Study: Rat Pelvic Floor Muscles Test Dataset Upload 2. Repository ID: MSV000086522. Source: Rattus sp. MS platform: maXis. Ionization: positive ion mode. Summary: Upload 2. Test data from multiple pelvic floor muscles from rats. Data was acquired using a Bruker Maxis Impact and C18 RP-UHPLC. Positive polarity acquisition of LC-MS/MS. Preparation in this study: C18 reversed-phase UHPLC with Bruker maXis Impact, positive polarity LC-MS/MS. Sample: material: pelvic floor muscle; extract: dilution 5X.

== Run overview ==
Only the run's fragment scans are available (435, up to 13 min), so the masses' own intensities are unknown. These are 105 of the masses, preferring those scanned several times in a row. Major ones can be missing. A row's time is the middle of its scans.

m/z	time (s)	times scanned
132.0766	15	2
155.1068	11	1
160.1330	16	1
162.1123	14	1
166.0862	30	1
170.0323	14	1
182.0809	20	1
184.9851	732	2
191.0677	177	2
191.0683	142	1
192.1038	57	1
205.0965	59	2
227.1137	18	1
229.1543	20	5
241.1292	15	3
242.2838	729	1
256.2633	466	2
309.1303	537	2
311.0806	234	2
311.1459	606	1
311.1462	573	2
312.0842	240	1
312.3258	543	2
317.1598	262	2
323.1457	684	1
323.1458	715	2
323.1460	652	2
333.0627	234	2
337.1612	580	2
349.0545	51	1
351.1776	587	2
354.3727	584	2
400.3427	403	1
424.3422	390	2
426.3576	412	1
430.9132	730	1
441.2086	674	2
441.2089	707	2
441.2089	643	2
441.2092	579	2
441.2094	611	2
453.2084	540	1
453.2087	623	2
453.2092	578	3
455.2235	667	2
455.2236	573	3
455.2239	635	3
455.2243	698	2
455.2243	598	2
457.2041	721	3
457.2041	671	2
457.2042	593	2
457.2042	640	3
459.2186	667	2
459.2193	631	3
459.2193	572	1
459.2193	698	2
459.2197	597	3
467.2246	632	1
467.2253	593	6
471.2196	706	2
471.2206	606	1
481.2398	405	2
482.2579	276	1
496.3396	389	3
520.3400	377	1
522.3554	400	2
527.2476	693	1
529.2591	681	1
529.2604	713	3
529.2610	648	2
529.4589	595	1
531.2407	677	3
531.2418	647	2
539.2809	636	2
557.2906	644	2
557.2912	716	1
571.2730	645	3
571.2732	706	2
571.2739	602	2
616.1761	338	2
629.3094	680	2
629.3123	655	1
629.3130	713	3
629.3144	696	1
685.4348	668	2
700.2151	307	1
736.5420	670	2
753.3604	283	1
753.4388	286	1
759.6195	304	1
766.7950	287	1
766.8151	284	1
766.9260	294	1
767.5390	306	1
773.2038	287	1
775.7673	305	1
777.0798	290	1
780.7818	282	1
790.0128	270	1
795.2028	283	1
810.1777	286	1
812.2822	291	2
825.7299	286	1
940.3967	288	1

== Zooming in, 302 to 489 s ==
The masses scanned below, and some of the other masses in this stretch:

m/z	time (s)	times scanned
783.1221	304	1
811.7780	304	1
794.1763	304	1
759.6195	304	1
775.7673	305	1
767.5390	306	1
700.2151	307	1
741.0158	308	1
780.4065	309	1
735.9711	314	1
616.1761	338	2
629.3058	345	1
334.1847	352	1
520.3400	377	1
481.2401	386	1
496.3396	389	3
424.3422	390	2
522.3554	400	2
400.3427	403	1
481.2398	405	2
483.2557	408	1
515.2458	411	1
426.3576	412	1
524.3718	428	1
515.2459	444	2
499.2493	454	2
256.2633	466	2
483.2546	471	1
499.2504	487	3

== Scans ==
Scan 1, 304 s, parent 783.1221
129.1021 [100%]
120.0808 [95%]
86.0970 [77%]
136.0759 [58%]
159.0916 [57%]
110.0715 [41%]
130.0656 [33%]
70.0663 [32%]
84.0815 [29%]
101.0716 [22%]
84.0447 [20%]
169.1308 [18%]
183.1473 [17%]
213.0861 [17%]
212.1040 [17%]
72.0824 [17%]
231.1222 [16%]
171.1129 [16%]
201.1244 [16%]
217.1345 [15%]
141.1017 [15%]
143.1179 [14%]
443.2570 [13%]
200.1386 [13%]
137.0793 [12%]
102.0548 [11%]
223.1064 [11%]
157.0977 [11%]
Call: Low-mass fragments fit 171.1129 C8H15N2O2+, 159.0916 C10H11N2+, 157.0977 C7H13N2O2+, 143.1179 C7H15N2O+, 136.0759 C8H10NO+, 129.1021 C6H13N2O+, 120.0808 C8H10N+, 110.0715 C5H8N3+, 102.0548 C4H8NO2+, 84.0447 C4H6NO+. Possible markers: 159.0916 (tryptophan immonium), 136.0759 (tyrosine immonium), 120.0808 (phenylalanine immonium).

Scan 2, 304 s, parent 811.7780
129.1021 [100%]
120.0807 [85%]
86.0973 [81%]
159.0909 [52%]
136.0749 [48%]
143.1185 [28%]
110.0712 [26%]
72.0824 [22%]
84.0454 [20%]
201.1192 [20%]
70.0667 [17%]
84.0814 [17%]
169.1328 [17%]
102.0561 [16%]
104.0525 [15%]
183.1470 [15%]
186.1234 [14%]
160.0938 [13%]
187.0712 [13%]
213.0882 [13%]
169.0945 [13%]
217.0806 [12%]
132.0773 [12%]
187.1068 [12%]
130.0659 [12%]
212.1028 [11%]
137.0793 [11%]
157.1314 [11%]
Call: Low-mass fragments fit 129.1021 C6H13N2O+, 120.0807 C8H10N+, 110.0712 C5H8N3+. Possible markers: 120.0807 (phenylalanine immonium), 110.0712 (histidine immonium).

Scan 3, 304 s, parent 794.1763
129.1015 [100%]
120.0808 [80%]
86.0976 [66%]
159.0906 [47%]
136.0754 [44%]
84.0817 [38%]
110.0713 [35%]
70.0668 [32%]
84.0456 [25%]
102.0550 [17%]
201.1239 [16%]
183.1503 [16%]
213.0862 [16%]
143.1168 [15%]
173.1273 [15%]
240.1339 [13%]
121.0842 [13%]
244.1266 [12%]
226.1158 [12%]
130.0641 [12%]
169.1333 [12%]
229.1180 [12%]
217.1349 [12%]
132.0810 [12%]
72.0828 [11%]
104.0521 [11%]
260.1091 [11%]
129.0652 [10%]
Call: Low-mass fragments fit 169.1333 C9H17N2O+, 136.0754 C8H10NO+, 132.0810 C9H10N+, 120.0808 C8H10N+, 110.0713 C5H8N3+, 102.0550 C4H8NO2+. Possible markers: 136.0754 (tyrosine immonium), 120.0808 (phenylalanine immonium), 110.0713 (histidine immonium).

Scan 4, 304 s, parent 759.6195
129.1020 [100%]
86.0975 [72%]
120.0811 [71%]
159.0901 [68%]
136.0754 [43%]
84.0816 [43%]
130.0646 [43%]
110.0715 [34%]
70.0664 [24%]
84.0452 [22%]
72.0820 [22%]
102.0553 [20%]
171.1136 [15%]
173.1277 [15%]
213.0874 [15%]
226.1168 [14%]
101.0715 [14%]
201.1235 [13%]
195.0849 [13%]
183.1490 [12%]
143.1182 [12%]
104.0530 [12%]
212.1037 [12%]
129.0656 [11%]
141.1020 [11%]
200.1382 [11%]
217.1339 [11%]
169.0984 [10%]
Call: Low-mass fragments fit 143.1182 C7H15N2O+, 141.1020 C7H13N2O+, 136.0754 C8H10NO+, 129.1020 C6H13N2O+, 129.0656 C5H9N2O2+, 120.0811 C8H10N+, 110.0715 C5H8N3+, 102.0553 C4H8NO2+. Possible markers: 136.0754 (tyrosine immonium), 120.0811 (phenylalanine immonium), 110.0715 (histidine immonium).

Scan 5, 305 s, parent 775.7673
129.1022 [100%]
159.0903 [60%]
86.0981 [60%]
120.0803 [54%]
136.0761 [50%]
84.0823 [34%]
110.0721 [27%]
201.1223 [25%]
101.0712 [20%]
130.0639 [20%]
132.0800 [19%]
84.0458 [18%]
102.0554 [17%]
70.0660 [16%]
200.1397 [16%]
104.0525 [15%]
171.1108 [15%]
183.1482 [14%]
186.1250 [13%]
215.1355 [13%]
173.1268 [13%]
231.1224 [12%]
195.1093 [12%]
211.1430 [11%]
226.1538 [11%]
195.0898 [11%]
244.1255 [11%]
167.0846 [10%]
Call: Low-mass fragments fit 136.0761 C8H10NO+, 129.1022 C6H13N2O+, 102.0554 C4H8NO2+, 101.0712 C4H9N2O+. Possible markers: 136.0761 (tyrosine immonium).

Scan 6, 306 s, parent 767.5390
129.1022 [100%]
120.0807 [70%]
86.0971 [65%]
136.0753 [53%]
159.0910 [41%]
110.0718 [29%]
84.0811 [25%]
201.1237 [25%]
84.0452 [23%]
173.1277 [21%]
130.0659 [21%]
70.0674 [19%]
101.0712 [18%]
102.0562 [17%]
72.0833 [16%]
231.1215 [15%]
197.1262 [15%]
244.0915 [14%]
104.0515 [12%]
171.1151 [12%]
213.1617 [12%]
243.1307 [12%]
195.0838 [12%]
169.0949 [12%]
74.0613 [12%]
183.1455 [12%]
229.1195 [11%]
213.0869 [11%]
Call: Low-mass fragments fit 136.0753 C8H10NO+, 129.1022 C6H13N2O+, 120.0807 C8H10N+, 101.0712 C4H9N2O+, 84.0811 C5H10N+. Possible markers: 136.0753 (tyrosine immonium), 120.0807 (phenylalanine immonium), 84.0811 (lysine or pipecolate immonium).

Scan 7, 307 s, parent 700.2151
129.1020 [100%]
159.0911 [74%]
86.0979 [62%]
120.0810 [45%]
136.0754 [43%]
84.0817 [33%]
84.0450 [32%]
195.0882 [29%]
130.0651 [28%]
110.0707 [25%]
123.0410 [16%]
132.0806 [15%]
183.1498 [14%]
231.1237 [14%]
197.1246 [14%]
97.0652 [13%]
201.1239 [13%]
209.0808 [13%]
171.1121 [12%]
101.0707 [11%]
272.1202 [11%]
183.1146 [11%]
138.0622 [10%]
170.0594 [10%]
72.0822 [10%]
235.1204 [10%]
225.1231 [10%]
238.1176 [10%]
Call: Low-mass fragments fit 136.0754 C8H10NO+, 132.0806 C9H10N+, 130.0651 C9H8N+, 129.1020 C6H13N2O+, 120.0810 C8H10N+, 101.0707 C4H9N2O+, 97.0652 C6H9O+. Possible markers: 136.0754 (tyrosine immonium), 130.0651 (indole methylene), 120.0810 (phenylalanine immonium).

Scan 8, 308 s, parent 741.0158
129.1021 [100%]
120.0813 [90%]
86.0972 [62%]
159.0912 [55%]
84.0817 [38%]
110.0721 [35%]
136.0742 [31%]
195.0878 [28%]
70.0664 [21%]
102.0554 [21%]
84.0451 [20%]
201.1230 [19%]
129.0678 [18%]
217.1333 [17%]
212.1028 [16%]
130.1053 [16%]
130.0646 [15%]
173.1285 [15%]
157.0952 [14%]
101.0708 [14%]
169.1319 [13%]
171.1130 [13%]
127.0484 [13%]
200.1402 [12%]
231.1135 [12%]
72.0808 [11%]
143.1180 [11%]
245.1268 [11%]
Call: Low-mass fragments fit 173.1285 C8H17N2O2+, 171.1130 C8H15N2O2+, 143.1180 C7H15N2O+, 129.1021 C6H13N2O+, 120.0813 C8H10N+, 102.0554 C4H8NO2+, 101.0708 C4H9N2O+, 72.0808 C4H10N+. Possible markers: 120.0813 (phenylalanine immonium).

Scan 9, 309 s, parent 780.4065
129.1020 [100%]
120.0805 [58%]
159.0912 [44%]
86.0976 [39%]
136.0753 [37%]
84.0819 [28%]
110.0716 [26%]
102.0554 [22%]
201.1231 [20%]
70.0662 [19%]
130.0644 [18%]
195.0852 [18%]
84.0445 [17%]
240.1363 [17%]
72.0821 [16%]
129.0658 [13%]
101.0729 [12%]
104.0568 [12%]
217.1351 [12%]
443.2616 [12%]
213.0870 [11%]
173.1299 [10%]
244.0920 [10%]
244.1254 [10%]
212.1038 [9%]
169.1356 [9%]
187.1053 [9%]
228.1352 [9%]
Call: Low-mass fragments fit 159.0912 C10H11N2+, 136.0753 C8H10NO+, 129.1020 C6H13N2O+, 129.0658 C5H9N2O2+, 120.0805 C8H10N+, 110.0716 C5H8N3+, 102.0554 C4H8NO2+, 84.0445 C4H6NO+. Possible markers: 159.0912 (tryptophan immonium), 136.0753 (tyrosine immonium), 120.0805 (phenylalanine immonium).

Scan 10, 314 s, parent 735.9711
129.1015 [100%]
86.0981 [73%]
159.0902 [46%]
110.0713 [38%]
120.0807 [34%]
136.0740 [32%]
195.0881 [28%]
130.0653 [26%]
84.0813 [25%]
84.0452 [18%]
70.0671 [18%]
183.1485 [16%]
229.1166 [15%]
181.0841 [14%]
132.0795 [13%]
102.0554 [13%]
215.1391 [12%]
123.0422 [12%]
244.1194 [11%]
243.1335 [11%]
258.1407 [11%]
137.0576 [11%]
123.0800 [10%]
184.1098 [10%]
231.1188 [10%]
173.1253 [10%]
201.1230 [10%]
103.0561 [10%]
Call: Low-mass fragments fit 130.0653 C9H8N+, 123.0800 C8H11O+, 120.0807 C8H10N+, 110.0713 C5H8N3+, 102.0554 C4H8NO2+. Possible markers: 130.0653 (indole methylene), 120.0807 (phenylalanine immonium), 110.0713 (histidine immonium).

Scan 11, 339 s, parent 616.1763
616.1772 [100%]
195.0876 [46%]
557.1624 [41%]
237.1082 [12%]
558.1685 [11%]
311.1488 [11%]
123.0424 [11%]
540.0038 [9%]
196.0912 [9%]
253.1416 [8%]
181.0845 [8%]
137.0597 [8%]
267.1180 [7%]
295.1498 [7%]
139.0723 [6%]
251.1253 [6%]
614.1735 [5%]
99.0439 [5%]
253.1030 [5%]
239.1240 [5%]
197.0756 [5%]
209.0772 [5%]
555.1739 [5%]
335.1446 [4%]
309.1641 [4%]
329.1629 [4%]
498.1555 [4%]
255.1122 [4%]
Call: Low-mass fragments fit 99.0439 C5H7O2+.

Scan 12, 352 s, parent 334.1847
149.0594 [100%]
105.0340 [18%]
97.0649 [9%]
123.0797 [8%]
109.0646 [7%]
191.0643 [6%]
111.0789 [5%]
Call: Low-mass fragments fit 109.0646 C7H9O+, 97.0649 C6H9O+.

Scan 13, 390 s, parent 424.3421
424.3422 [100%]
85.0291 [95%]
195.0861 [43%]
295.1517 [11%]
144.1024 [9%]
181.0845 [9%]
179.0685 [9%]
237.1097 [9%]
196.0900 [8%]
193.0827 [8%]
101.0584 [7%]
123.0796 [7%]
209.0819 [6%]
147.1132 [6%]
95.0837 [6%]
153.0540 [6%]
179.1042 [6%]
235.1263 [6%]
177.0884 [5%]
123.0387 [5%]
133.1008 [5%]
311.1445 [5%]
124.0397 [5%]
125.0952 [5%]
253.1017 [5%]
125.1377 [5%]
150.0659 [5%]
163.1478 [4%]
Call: Composition C25H46NO4+; not identified further. Class: Fatty Acyls. A better scan would help confirm this.
Annotated peaks:
- 424.3422 C25H46NO4+ (precursor)
- 163.1478 C12H19+
- 153.0540 C8H9O3+
- 144.1024 C7H14NO2+
- 133.1008 C10H13+
- 125.0952 C8H13O+
- 124.0397 C6H6NO2+
- 123.0796 C8H11O+
- 85.0291 C4H5O2+

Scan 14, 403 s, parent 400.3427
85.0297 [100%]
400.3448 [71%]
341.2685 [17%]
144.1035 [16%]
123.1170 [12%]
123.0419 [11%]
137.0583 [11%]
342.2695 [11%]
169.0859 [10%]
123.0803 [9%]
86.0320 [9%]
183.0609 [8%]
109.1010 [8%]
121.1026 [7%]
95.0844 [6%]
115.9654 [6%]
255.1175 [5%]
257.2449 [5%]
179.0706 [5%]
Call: Low-mass fragments fit 169.0859 C9H13O3+, 123.1170 C9H15+, 123.0803 C8H11O+, 109.1010 C8H13+.

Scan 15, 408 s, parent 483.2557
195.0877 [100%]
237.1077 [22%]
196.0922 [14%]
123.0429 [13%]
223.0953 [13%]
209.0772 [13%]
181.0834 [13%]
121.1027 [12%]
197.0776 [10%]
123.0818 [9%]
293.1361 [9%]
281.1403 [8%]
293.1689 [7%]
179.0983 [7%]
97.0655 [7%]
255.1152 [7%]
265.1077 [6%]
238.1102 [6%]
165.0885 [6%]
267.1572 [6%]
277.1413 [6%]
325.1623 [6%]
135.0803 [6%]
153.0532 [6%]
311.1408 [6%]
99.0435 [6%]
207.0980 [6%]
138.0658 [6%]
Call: Low-mass fragments fit 138.0658 C6H8N3O+, 135.0803 C9H11O+.

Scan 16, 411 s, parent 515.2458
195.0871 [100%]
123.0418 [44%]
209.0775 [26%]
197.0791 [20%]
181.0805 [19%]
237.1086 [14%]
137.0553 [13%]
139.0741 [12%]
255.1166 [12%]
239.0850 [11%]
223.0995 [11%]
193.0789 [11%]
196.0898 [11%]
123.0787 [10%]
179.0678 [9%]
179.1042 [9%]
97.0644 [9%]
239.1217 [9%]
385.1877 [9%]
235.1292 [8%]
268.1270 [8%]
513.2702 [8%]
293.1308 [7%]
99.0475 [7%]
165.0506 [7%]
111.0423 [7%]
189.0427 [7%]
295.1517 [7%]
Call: Ion formula probably C21H35N6O9+. This spectrum alone may not be enough to confirm it.
Annotated peaks:
- 385.1877 C20H25N4O4+
- 235.1292 C9H19N2O5+
- 179.1042 C7H11N6+
- 165.0506 C4H9N2O5+
- 139.0741 C6H9N3O+•
- 123.0787 C6H9N3+•
- 97.0644 C6H9O+

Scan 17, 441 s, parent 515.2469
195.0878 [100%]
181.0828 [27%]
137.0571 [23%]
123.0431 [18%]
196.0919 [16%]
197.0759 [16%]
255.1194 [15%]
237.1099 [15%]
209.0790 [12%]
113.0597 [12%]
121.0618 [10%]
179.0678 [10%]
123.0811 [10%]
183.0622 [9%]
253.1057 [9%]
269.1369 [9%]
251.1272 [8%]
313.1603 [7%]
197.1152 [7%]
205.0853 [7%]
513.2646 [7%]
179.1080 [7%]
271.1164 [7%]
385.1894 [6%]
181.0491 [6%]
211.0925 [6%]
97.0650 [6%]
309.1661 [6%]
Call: Ion formula probably C21H35N6O9+. This spectrum alone may not be enough to confirm it.
Annotated peaks:
- 313.1603 C11H25N2O8+
- 251.1272 C14H19O4+
- 211.0925 C6H15N2O6+
- 205.0853 C12H13O3+
- 197.1152 C7H13N6O+
- 181.0491 C9H9O4+
- 123.0811 C8H11O+
- 113.0597 C6H9O2+
- 97.0650 C6H9O+

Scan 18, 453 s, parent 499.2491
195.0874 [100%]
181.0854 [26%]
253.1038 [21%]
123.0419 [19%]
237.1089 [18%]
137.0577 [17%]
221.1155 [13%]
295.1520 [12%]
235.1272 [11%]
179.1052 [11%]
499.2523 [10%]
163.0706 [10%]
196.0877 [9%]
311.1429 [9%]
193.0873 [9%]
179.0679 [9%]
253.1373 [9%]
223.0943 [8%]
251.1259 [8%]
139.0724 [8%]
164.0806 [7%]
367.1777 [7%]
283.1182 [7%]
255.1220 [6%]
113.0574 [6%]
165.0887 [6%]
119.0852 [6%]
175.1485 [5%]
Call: Low-mass fragments fit 119.0852 C9H11+.

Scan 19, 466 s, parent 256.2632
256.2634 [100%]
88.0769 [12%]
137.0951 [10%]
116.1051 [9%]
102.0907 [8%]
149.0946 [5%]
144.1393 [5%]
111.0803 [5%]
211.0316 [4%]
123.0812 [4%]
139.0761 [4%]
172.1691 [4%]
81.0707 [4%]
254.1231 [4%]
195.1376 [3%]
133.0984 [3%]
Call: Composition C16H34NO+; not identified further. A better scan would help confirm this.

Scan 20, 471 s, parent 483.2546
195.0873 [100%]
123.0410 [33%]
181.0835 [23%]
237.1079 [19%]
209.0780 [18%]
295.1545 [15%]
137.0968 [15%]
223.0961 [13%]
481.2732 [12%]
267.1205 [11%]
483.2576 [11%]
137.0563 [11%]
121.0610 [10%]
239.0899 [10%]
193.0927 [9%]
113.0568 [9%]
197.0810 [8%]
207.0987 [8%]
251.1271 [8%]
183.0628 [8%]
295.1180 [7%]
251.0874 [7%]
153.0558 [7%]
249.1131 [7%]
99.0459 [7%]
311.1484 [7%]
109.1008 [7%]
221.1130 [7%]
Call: Low-mass fragments fit 109.1008 C8H13+.

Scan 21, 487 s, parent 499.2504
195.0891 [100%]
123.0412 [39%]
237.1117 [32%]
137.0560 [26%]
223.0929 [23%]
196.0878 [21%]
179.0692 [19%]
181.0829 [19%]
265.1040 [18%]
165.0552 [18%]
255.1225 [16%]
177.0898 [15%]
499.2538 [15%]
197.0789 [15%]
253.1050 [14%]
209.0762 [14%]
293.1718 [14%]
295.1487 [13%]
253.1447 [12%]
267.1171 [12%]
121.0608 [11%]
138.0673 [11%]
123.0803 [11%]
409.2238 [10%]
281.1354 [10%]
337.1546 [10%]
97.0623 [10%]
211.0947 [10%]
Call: Ion formula probably C23H40NaO10+.
Annotated peaks:
- 499.2538 C23H40NaO10+ (precursor)
- 293.1718 C15H26NaO4+
- 281.1354 C13H22NaO5+
- 265.1040 C12H18NaO5+
- 253.1050 C11H18NaO5+
- 211.0947 C9H16NaO4+
- 196.0878 C14H12O+•
- 165.0552 C9H9O3+
- 138.0673 C8H10O2+•
- 123.0803 C8H11O+
- 97.0623 C4H10NaO+

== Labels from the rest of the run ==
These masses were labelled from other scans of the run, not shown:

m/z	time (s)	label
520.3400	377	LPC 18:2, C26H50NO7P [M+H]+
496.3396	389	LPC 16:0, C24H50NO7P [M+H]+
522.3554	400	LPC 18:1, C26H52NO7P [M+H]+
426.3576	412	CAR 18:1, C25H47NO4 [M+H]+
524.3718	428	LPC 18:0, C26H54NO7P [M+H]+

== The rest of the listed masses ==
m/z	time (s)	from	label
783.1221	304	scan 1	unlabelled
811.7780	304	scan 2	unlabelled
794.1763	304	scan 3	unlabelled
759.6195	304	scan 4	unlabelled
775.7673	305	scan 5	unlabelled
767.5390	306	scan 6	unlabelled
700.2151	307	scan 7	unlabelled
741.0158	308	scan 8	unlabelled
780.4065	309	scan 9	unlabelled
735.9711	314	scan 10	unlabelled
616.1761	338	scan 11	unlabelled
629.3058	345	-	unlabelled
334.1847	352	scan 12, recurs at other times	unlabelled (perhaps background, or a peak's tail)
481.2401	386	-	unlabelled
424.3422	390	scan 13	probably C25H46NO4+
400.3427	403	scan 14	unlabelled
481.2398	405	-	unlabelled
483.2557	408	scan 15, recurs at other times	unlabelled (perhaps background, or a peak's tail)
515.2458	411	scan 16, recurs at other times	tentatively C21H35N6O9+ (perhaps background, or a peak's tail)
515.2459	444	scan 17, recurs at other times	tentatively C21H35N6O9+ (perhaps background, or a peak's tail)
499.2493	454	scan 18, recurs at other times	unlabelled (perhaps background, or a peak's tail)
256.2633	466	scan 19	probably C16H34NO+
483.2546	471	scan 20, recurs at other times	unlabelled (perhaps background, or a peak's tail)
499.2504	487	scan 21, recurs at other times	tentatively C23H40NaO10+ (perhaps background, or a peak's tail)